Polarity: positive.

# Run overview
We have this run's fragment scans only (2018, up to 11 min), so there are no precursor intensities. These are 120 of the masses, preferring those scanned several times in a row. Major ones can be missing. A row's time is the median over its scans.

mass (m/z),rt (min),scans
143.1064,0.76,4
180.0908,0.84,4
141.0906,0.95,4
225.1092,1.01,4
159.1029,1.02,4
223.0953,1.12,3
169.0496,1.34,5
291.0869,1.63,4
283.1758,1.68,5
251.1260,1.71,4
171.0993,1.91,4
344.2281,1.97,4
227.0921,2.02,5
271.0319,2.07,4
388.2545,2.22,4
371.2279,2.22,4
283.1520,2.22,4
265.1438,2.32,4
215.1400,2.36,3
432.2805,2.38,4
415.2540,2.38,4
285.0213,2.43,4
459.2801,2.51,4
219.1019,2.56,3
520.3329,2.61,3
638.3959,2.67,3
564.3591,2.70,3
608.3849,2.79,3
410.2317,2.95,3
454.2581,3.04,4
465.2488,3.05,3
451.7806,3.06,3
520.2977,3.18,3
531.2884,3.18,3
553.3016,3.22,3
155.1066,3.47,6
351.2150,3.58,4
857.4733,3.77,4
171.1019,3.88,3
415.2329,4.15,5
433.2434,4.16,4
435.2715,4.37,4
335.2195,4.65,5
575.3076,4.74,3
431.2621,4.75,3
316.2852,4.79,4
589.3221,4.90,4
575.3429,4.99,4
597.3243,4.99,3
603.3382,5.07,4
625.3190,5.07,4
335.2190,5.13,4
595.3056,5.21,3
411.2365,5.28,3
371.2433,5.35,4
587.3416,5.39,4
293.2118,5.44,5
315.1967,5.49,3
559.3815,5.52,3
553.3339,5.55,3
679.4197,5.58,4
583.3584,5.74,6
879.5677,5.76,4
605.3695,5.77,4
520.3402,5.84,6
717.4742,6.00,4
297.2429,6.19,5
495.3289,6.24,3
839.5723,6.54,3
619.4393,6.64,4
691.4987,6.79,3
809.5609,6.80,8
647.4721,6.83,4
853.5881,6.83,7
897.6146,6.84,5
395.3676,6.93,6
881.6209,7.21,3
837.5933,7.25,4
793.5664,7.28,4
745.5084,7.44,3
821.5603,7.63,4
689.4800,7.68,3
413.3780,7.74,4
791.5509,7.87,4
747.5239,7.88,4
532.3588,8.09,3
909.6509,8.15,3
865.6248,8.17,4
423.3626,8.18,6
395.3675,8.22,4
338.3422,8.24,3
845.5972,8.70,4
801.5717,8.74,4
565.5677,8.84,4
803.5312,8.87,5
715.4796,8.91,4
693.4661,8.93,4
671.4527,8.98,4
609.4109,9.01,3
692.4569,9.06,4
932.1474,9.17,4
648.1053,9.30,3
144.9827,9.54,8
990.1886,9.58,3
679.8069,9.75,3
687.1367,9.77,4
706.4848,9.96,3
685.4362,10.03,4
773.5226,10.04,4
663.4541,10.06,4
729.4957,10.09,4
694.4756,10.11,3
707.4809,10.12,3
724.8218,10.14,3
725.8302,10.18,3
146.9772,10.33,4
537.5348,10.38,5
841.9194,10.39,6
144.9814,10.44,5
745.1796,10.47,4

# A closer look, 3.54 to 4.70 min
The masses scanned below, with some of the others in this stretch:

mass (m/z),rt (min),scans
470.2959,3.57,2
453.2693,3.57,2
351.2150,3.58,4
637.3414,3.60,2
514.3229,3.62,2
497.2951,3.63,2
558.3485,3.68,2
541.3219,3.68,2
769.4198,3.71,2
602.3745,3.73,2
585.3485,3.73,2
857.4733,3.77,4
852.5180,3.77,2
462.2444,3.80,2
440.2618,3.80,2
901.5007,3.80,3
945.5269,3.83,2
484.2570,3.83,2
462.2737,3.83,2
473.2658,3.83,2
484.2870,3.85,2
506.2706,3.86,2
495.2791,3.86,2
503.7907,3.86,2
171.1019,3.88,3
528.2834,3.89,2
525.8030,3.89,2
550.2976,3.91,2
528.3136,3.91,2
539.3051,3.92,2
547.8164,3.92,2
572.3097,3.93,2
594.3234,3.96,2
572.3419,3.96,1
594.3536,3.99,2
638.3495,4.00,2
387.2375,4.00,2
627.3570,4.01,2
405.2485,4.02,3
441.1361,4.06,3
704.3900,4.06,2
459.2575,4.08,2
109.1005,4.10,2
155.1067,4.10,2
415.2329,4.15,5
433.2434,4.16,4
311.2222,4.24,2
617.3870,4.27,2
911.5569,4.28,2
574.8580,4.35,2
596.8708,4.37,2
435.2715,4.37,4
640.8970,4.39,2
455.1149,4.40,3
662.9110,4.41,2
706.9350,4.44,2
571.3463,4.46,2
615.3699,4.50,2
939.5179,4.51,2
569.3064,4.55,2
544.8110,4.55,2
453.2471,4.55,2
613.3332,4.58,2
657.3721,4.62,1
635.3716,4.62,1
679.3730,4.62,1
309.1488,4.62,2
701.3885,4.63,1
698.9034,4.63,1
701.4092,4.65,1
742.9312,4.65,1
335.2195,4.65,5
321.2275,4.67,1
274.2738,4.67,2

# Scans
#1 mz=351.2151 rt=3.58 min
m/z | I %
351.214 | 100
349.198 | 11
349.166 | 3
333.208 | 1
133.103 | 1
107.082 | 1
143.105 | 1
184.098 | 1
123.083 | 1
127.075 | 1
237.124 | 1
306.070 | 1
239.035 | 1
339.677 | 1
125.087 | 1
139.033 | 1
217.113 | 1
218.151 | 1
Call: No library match. Formula: undetermined. Fragments with one fitting formula: 127.075 C7H11O2+.

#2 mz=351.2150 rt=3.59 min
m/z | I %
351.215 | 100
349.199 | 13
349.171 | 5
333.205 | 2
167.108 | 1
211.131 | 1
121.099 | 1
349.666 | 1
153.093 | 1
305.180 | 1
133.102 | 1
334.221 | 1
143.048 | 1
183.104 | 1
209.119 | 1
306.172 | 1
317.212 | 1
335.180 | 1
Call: Tentative composition C18H32NaO5+. This scan alone may not settle the call.

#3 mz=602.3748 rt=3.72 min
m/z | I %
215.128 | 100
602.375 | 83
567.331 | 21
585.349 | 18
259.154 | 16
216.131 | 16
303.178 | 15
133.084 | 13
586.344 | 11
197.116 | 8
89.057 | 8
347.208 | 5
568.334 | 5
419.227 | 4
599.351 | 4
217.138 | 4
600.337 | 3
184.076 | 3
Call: Tentatively C#CCOCCOCCOCCOCCOCCOCCOCCOCCOCCOCCOCCOCCO (C27H52O13, [M+NH4]+). This scan alone may not settle the call.
Candidates for C27H52O13 [M+NH4]+, with the chance of each: C#CCOCCOCCOCCOCCOCCOCCOCCOCCOCCOCCOCCOCCO, p=0.66; other, p=0.34
Peaks: 215.128 C11H19O4+; 259.154 C13H23O5+; 585.349 C27H53O13+ (loss of NH3); 586.344 C26H52NO13+ (loss of CH4); 602.375 precursor

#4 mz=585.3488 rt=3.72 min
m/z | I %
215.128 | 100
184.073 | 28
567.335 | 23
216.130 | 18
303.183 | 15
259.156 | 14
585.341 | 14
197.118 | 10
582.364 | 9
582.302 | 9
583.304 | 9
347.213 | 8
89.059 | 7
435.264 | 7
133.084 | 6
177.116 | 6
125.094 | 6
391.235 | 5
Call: Elutes with scan 3, and the two masses fit one molecule, C27H52O13, as [M+NH4]+ there and [M+H]+ here. So this ion is probably C27H53O13+.
Peaks: 215.128 C11H19O4+; 567.335 C27H51O12+ (loss of H2O); 585.341 precursor

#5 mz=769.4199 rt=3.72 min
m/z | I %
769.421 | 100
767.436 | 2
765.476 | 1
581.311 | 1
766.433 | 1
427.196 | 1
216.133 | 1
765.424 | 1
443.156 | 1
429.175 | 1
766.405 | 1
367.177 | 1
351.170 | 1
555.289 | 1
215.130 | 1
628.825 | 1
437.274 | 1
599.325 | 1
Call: Tentative composition C34H66NaO17+. Another ion of the same compound would help confirm this.

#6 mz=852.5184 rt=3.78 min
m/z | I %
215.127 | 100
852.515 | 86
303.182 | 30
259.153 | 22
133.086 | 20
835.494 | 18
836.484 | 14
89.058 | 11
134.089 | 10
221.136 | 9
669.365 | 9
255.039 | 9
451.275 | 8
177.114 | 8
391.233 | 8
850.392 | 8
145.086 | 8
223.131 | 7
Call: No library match. Formula: undetermined. Neutral losses: NH3 to 835.494. Fragments with one fitting formula: 145.086 C7H13O3+, 133.086 C6H13O3+. Often a marker: 133.086 (polyethylene glycol unit); isomers are possible.

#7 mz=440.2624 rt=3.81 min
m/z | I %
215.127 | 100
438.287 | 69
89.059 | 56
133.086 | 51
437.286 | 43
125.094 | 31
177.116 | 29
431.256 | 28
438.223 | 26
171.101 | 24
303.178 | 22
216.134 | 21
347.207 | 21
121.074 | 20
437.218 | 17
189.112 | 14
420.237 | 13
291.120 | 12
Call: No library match. Formula: undetermined. Fragments with one fitting formula: 133.086 C6H13O3+, 89.059 C4H9O2+. Often a marker: 133.086 (polyethylene glycol unit), 89.059 (polyethylene glycol unit); isomers are possible.

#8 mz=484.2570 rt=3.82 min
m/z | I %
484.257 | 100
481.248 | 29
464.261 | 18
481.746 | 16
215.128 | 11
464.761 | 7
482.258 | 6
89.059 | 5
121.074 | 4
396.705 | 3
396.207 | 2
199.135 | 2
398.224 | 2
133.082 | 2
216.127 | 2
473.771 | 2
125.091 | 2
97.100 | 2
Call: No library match. Formula: undetermined. Fragments with one fitting formula: 97.100 C7H13+, 89.059 C4H9O2+. Often a marker: 89.059 (polyethylene glycol unit); isomers are possible.

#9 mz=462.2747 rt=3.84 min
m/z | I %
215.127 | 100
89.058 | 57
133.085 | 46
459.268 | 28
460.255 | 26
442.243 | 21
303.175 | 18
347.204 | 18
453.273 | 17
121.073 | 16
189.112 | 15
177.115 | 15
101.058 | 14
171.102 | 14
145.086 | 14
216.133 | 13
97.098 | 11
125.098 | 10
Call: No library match. Formula: undetermined. Fragments with one fitting formula: 171.102 C9H15O3+, 145.086 C7H13O3+.

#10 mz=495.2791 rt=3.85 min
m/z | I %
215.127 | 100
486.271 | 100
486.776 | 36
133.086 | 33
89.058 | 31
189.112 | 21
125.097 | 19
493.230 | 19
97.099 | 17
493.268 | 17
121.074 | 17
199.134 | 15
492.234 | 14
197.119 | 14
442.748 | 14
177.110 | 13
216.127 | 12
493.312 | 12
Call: Tentative composition C23H43O11+. This scan alone may not settle the call.

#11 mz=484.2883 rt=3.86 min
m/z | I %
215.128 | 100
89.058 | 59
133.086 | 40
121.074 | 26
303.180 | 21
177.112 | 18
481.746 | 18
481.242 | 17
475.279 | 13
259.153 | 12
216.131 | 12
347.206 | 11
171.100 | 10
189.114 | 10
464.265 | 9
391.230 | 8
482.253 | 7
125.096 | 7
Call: Tentative composition C25H42NO8+. This scan alone may not settle the call.
Peaks: 125.096 C8H13O+; 133.086 C6H13O3+; 177.112 C8H17O4+; 215.128 C11H19O4+; 259.153 C13H23O5+; 303.180 C15H27O6+; 347.206 C17H31O7+

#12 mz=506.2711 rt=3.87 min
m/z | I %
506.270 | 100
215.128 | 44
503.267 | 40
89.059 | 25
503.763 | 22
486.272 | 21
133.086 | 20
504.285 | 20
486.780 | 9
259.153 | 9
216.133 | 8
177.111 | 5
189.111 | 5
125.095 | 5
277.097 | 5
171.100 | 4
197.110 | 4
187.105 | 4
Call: Tentative composition C25H41NNaO8+. Another ion of the same compound would help confirm this.

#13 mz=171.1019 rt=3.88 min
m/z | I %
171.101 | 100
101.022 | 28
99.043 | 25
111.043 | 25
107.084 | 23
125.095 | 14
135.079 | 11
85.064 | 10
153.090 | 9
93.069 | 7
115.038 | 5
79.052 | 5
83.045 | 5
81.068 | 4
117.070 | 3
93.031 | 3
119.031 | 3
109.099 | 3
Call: Ion formula C9H15O3+; adduct and structure open. This scan alone may not settle the call.

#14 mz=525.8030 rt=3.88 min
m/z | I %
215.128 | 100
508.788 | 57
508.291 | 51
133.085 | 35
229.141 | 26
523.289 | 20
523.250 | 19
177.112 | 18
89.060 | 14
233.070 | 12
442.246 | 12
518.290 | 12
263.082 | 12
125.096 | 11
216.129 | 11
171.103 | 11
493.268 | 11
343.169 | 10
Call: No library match. Formula: undetermined. Fragments with one fitting formula: 125.096 C8H13O+, 89.060 C4H9O2+.

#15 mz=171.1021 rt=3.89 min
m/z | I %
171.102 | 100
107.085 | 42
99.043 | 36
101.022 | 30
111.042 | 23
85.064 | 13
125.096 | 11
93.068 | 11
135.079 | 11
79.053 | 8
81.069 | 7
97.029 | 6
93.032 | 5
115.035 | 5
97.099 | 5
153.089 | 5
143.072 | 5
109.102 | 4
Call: Ion formula C9H15O3+; adduct and structure open. This scan alone may not settle the call.

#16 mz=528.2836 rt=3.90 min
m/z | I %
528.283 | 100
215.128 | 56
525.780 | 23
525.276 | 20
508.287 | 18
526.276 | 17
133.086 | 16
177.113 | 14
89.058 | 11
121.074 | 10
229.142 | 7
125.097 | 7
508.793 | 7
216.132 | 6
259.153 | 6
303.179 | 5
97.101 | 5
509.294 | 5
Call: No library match. Formula: undetermined. Fragments with one fitting formula: 133.086 C6H13O3+, 125.097 C8H13O+, 97.101 C7H13+. Often a marker: 133.086 (polyethylene glycol unit); isomers are possible.

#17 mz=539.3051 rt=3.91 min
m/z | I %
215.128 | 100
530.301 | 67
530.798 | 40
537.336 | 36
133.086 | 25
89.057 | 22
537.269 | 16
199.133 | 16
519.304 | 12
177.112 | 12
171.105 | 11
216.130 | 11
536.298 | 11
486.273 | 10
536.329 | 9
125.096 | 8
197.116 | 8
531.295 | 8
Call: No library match. Formula: undetermined. Fragments with one fitting formula: 133.086 C6H13O3+, 125.096 C8H13O+. Often a marker: 133.086 (polyethylene glycol unit); isomers are possible.

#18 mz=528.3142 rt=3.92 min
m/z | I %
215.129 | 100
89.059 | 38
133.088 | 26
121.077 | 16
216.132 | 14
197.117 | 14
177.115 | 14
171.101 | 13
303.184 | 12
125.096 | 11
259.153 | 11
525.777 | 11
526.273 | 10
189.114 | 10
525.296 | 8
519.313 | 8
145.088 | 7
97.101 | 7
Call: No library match. Formula: undetermined. Fragments with one fitting formula: 125.096 C8H13O+, 97.101 C7H13+, 89.059 C4H9O2+. Often a marker: 89.059 (polyethylene glycol unit); isomers are possible.

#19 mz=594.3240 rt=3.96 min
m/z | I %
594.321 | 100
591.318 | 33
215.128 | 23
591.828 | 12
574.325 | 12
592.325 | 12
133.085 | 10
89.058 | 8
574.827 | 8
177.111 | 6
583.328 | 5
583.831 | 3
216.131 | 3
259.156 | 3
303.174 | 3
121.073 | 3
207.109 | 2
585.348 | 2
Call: Tentative composition C24H49N3NaO12+. Another ion of the same compound would help confirm this.

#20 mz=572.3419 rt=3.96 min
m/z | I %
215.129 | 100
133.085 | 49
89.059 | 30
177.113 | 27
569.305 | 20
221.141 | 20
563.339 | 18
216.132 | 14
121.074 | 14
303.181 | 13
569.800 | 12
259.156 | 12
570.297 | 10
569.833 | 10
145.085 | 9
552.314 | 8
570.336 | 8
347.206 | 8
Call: Tentatively [N-]=[N+]=NCCOCCOCCOCCOCCOCCOCCOCCOCCOCCOCCOCCO (C24H49N3O12, [M+H]+). This scan alone may not settle the call.
Candidates for C24H49N3O12 [M+H]+, with the chance of each: [N-]=[N+]=NCCOCCOCCOCCOCCOCCOCCOCCOCCOCCOCCOCCO, p=0.67; other, p=0.33
Peaks: 89.059 C4H9O2+; 215.129 C11H19O4+; 221.141 C13H19NO2+•; 259.156 C16H21NO2+•; 303.181 C15H27O6+; 347.206 C17H31O7+

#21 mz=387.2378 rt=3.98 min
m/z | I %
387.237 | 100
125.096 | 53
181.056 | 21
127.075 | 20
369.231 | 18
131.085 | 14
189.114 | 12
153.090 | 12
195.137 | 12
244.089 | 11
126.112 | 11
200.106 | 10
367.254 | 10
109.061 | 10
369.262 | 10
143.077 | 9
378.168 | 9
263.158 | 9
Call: Tentative composition C20H35O7+. This scan alone may not settle the call.

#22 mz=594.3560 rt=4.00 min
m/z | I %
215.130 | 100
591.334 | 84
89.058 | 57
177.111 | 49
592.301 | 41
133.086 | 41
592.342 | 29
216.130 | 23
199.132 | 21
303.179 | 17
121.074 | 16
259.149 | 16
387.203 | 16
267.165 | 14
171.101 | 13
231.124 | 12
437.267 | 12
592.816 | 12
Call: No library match. Formula: undetermined. Fragments with one fitting formula: 133.086 C6H13O3+. Often a marker: 133.086 (polyethylene glycol unit); isomers are possible.

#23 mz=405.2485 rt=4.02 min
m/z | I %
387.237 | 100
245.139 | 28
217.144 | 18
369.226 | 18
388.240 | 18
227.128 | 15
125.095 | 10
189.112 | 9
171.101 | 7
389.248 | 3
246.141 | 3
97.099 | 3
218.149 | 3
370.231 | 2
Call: Tentative composition C20H37O8+.
Peaks: 125.095 C8H13O+; 171.101 C9H15O3+; 189.112 C9H17O4+; 217.144 C11H21O4+; 227.128 C12H19O4+; 245.139 C12H21O5+; 369.226 C20H33O6+ (loss of 2 H2O); 387.237 C20H35O7+ (loss of H2O)

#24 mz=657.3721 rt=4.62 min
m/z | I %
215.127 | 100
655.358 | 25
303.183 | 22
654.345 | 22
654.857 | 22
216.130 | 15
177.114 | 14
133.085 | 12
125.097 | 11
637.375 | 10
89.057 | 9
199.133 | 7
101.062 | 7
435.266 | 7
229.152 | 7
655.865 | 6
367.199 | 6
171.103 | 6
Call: Tentative composition C30H57O15+. This scan alone may not settle the call.

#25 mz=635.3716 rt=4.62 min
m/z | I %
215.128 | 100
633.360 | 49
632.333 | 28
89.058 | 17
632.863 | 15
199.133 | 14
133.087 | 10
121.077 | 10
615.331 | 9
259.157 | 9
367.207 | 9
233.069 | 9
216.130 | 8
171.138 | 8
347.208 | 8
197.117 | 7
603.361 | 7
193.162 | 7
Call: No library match. Formula: undetermined. Fragments with one fitting formula: 171.138 C10H19O2+, 121.077 C7H9N2+.

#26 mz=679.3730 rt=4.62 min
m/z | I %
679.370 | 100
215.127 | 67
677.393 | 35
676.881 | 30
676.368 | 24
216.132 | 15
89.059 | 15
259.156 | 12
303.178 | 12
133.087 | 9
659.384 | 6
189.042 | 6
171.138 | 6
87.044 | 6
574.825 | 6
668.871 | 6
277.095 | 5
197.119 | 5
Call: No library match. Formula: undetermined. Fragments with one fitting formula: 171.138 C10H19O2+, 89.059 C4H9O2+, 87.044 C4H7O2+. Often a marker: 89.059 (polyethylene glycol unit); isomers are possible.

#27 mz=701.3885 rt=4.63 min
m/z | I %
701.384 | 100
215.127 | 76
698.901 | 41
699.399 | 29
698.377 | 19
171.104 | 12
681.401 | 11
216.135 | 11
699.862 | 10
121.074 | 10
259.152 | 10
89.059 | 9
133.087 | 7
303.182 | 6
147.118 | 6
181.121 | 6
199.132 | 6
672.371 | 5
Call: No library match. Formula: undetermined. Fragments with one fitting formula: 89.059 C4H9O2+.

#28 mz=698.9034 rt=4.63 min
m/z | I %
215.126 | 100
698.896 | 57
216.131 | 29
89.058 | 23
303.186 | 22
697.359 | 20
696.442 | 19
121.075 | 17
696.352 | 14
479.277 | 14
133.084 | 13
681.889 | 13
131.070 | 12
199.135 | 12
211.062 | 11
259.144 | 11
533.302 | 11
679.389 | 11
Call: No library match. Formula: undetermined. Fragments with one fitting formula: 131.070 C6H11O3+, 121.075 C7H9N2+.

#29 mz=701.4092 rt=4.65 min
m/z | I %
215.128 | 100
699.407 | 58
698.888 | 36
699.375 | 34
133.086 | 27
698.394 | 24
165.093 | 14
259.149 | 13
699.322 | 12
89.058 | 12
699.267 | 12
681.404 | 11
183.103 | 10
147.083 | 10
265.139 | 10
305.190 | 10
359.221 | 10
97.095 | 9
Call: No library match. Formula: undetermined. Neutral losses: HF to 681.404. Fragments with one fitting formula: 133.086 C6H13O3+. Often a marker: 133.086 (polyethylene glycol unit); isomers are possible.

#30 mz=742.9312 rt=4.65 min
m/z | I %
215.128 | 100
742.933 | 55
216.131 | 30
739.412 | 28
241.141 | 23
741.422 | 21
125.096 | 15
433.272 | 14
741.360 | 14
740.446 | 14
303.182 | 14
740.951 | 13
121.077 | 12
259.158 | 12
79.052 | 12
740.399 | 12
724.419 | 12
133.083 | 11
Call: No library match. Formula: undetermined. Fragments with one fitting formula: 125.096 C8H13O+.

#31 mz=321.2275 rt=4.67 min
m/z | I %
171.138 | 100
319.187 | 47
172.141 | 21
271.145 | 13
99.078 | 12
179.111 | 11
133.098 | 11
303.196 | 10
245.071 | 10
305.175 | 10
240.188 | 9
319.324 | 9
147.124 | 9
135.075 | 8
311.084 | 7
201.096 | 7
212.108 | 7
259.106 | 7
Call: Tentative composition C16H33O6+. This scan alone may not settle the call.

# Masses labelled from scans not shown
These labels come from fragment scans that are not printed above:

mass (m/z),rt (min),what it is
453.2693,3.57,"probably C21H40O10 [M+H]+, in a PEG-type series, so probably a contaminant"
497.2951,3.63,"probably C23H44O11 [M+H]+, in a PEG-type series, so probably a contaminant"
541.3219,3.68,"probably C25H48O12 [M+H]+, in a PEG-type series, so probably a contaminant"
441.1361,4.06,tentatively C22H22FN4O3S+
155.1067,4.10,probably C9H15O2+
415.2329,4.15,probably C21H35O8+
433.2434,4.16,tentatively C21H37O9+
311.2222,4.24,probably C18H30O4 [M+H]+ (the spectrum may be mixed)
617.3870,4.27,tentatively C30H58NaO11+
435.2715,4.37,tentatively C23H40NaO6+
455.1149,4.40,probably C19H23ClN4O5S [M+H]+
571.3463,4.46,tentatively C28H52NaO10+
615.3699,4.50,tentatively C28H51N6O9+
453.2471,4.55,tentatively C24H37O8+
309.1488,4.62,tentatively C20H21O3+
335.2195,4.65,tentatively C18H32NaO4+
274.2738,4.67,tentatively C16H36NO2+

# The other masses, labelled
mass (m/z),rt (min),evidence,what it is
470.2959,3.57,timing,"probably [M+NH4]+ of the molecule that gives 453.2693 (C21H40O10), in a PEG-type series, so probably a contaminant"
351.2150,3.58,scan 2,tentatively C18H32NaO5+
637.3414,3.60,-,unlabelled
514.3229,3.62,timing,"probably [M+NH4]+ of the molecule that gives 497.2951 (C23H44O11), in a PEG-type series, so probably a contaminant"
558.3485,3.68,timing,"probably [M+NH4]+ of the molecule that gives 541.3219 (C25H48O12), in a PEG-type series, so probably a contaminant"
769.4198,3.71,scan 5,"tentatively C34H66NaO17+, in a PEG-type series, so probably a contaminant"
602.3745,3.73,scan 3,"tentatively C#CCOCCOCCOCCOCCOCCOCCOCCOCCOCCOCCOCCOCCO, C27H52O13 [M+NH4]+, usually a lab contaminant"
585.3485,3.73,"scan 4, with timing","probably [M+H]+ of the molecule that gives 602.3745 (tentatively C#CCOCCOCCOCCOCCOCCOCCOCCOCCOCCOCCOCCOCCO), usually a lab contaminant"
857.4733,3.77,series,"likely a PEG-type polymer or detergent, in a series with steps of C2H4O"
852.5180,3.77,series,"likely a PEG-type polymer or detergent, in a series with steps of C2H4O"
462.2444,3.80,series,"likely a PEG-type polymer or detergent, in a series with steps of C2H4O"
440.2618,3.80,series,"likely a PEG-type polymer or detergent, in a series with steps of C2H4O"
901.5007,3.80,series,"likely a PEG-type polymer or detergent, in a series with steps of C2H4O"
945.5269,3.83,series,"likely a PEG-type polymer or detergent, in a series with steps of C2H4O"
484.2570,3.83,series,"likely a PEG-type polymer or detergent, in a series with steps of C2H4O"
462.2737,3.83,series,"likely a PEG-type polymer or detergent, in a series with steps of C2H4O"
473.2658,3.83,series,"likely a PEG-type polymer or detergent, in a series with steps of C2H4O"
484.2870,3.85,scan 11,"tentatively C25H42NO8+, in a PEG-type series, so probably a contaminant"
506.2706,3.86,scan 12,"tentatively C25H41NNaO8+, in a PEG-type series, so probably a contaminant"
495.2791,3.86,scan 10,"tentatively C23H43O11+, in a PEG-type series, so probably a contaminant"
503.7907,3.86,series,"likely a PEG-type polymer or detergent, in a series with steps of C2H4O"
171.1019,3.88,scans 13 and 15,probably C9H15O3+
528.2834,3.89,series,"likely a PEG-type polymer or detergent, in a series with steps of C2H4O"
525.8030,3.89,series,"likely a PEG-type polymer or detergent, in a series with steps of C2H4O"
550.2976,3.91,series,"likely a PEG-type polymer or detergent, in a series with steps of C2H4O"
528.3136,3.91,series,"likely a PEG-type polymer or detergent, in a series with steps of C2H4O"
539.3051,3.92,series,"likely a PEG-type polymer or detergent, in a series with steps of C2H4O"
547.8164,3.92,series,"likely a PEG-type polymer or detergent, in a series with steps of C2H4O"
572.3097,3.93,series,"likely a PEG-type polymer or detergent, in a series with steps of C2H4O"
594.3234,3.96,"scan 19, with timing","probably [M+Na]+ of the molecule that gives 572.3419 (C24H49N3O12), usually a lab contaminant"
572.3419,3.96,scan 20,"tentatively [N-]=[N+]=NCCOCCOCCOCCOCCOCCOCCOCCOCCOCCOCCOCCO, C24H49N3O12 [M+H]+, usually a lab contaminant"
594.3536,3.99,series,"likely a PEG-type polymer or detergent, in a series with steps of C2H4O"
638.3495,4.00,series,"likely a PEG-type polymer or detergent, in a series with steps of C2H4O"
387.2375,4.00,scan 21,tentatively C20H35O7+
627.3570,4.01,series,"likely a PEG-type polymer or detergent, in a series with steps of C2H4O"
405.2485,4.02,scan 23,tentatively C20H37O8+
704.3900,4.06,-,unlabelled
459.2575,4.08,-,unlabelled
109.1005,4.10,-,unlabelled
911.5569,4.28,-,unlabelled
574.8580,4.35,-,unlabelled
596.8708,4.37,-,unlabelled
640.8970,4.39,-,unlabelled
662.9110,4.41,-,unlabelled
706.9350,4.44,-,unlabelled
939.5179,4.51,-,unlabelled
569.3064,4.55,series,"likely a PEG-type polymer or detergent, in a series with steps of C2H4O"
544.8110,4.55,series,"likely a PEG-type polymer or detergent, in a series with steps of C2H4O"
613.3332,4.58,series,"likely a PEG-type polymer or detergent, in a series with steps of C2H4O"
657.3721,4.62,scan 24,tentatively C30H57O15+
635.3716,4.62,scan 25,unlabelled
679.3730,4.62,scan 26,unlabelled
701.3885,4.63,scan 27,unlabelled
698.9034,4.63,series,"likely a PEG-type polymer or detergent, in a series with steps of C2H4O"
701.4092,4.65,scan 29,unlabelled
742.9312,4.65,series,"likely a PEG-type polymer or detergent, in a series with steps of C2H4O"
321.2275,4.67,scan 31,tentatively C16H33O6+

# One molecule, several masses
- At 3.57 min, 2 masses probably come from one molecule, C21H40O10, in a PEG-type series, so probably a contaminant: 453.2693 [M+H]+ and 470.2959 [M+NH4]+.
- At 3.63 min, 2 masses probably come from one molecule, C23H44O11, in a PEG-type series, so probably a contaminant: 497.2951 [M+H]+ and 514.3229 [M+NH4]+.
- At 3.68 min, 2 masses probably come from one molecule, C25H48O12, in a PEG-type series, so probably a contaminant: 541.3219 [M+H]+ and 558.3485 [M+NH4]+.
- At 3.73 min, 2 masses probably come from one molecule, tentatively C#CCOCCOCCOCCOCCOCCOCCOCCOCCOCCOCCOCCOCCO (C27H52O13), usually a lab contaminant: 602.3745 [M+NH4]+ and 585.3485 [M+H]+.
- At 3.96 min, 2 masses probably come from one molecule, tentatively [N-]=[N+]=NCCOCCOCCOCCOCCOCCOCCOCCOCCOCCOCCOCCO (C24H49N3O12), usually a lab contaminant: 572.3419 [M+H]+ and 594.3234 [M+Na]+.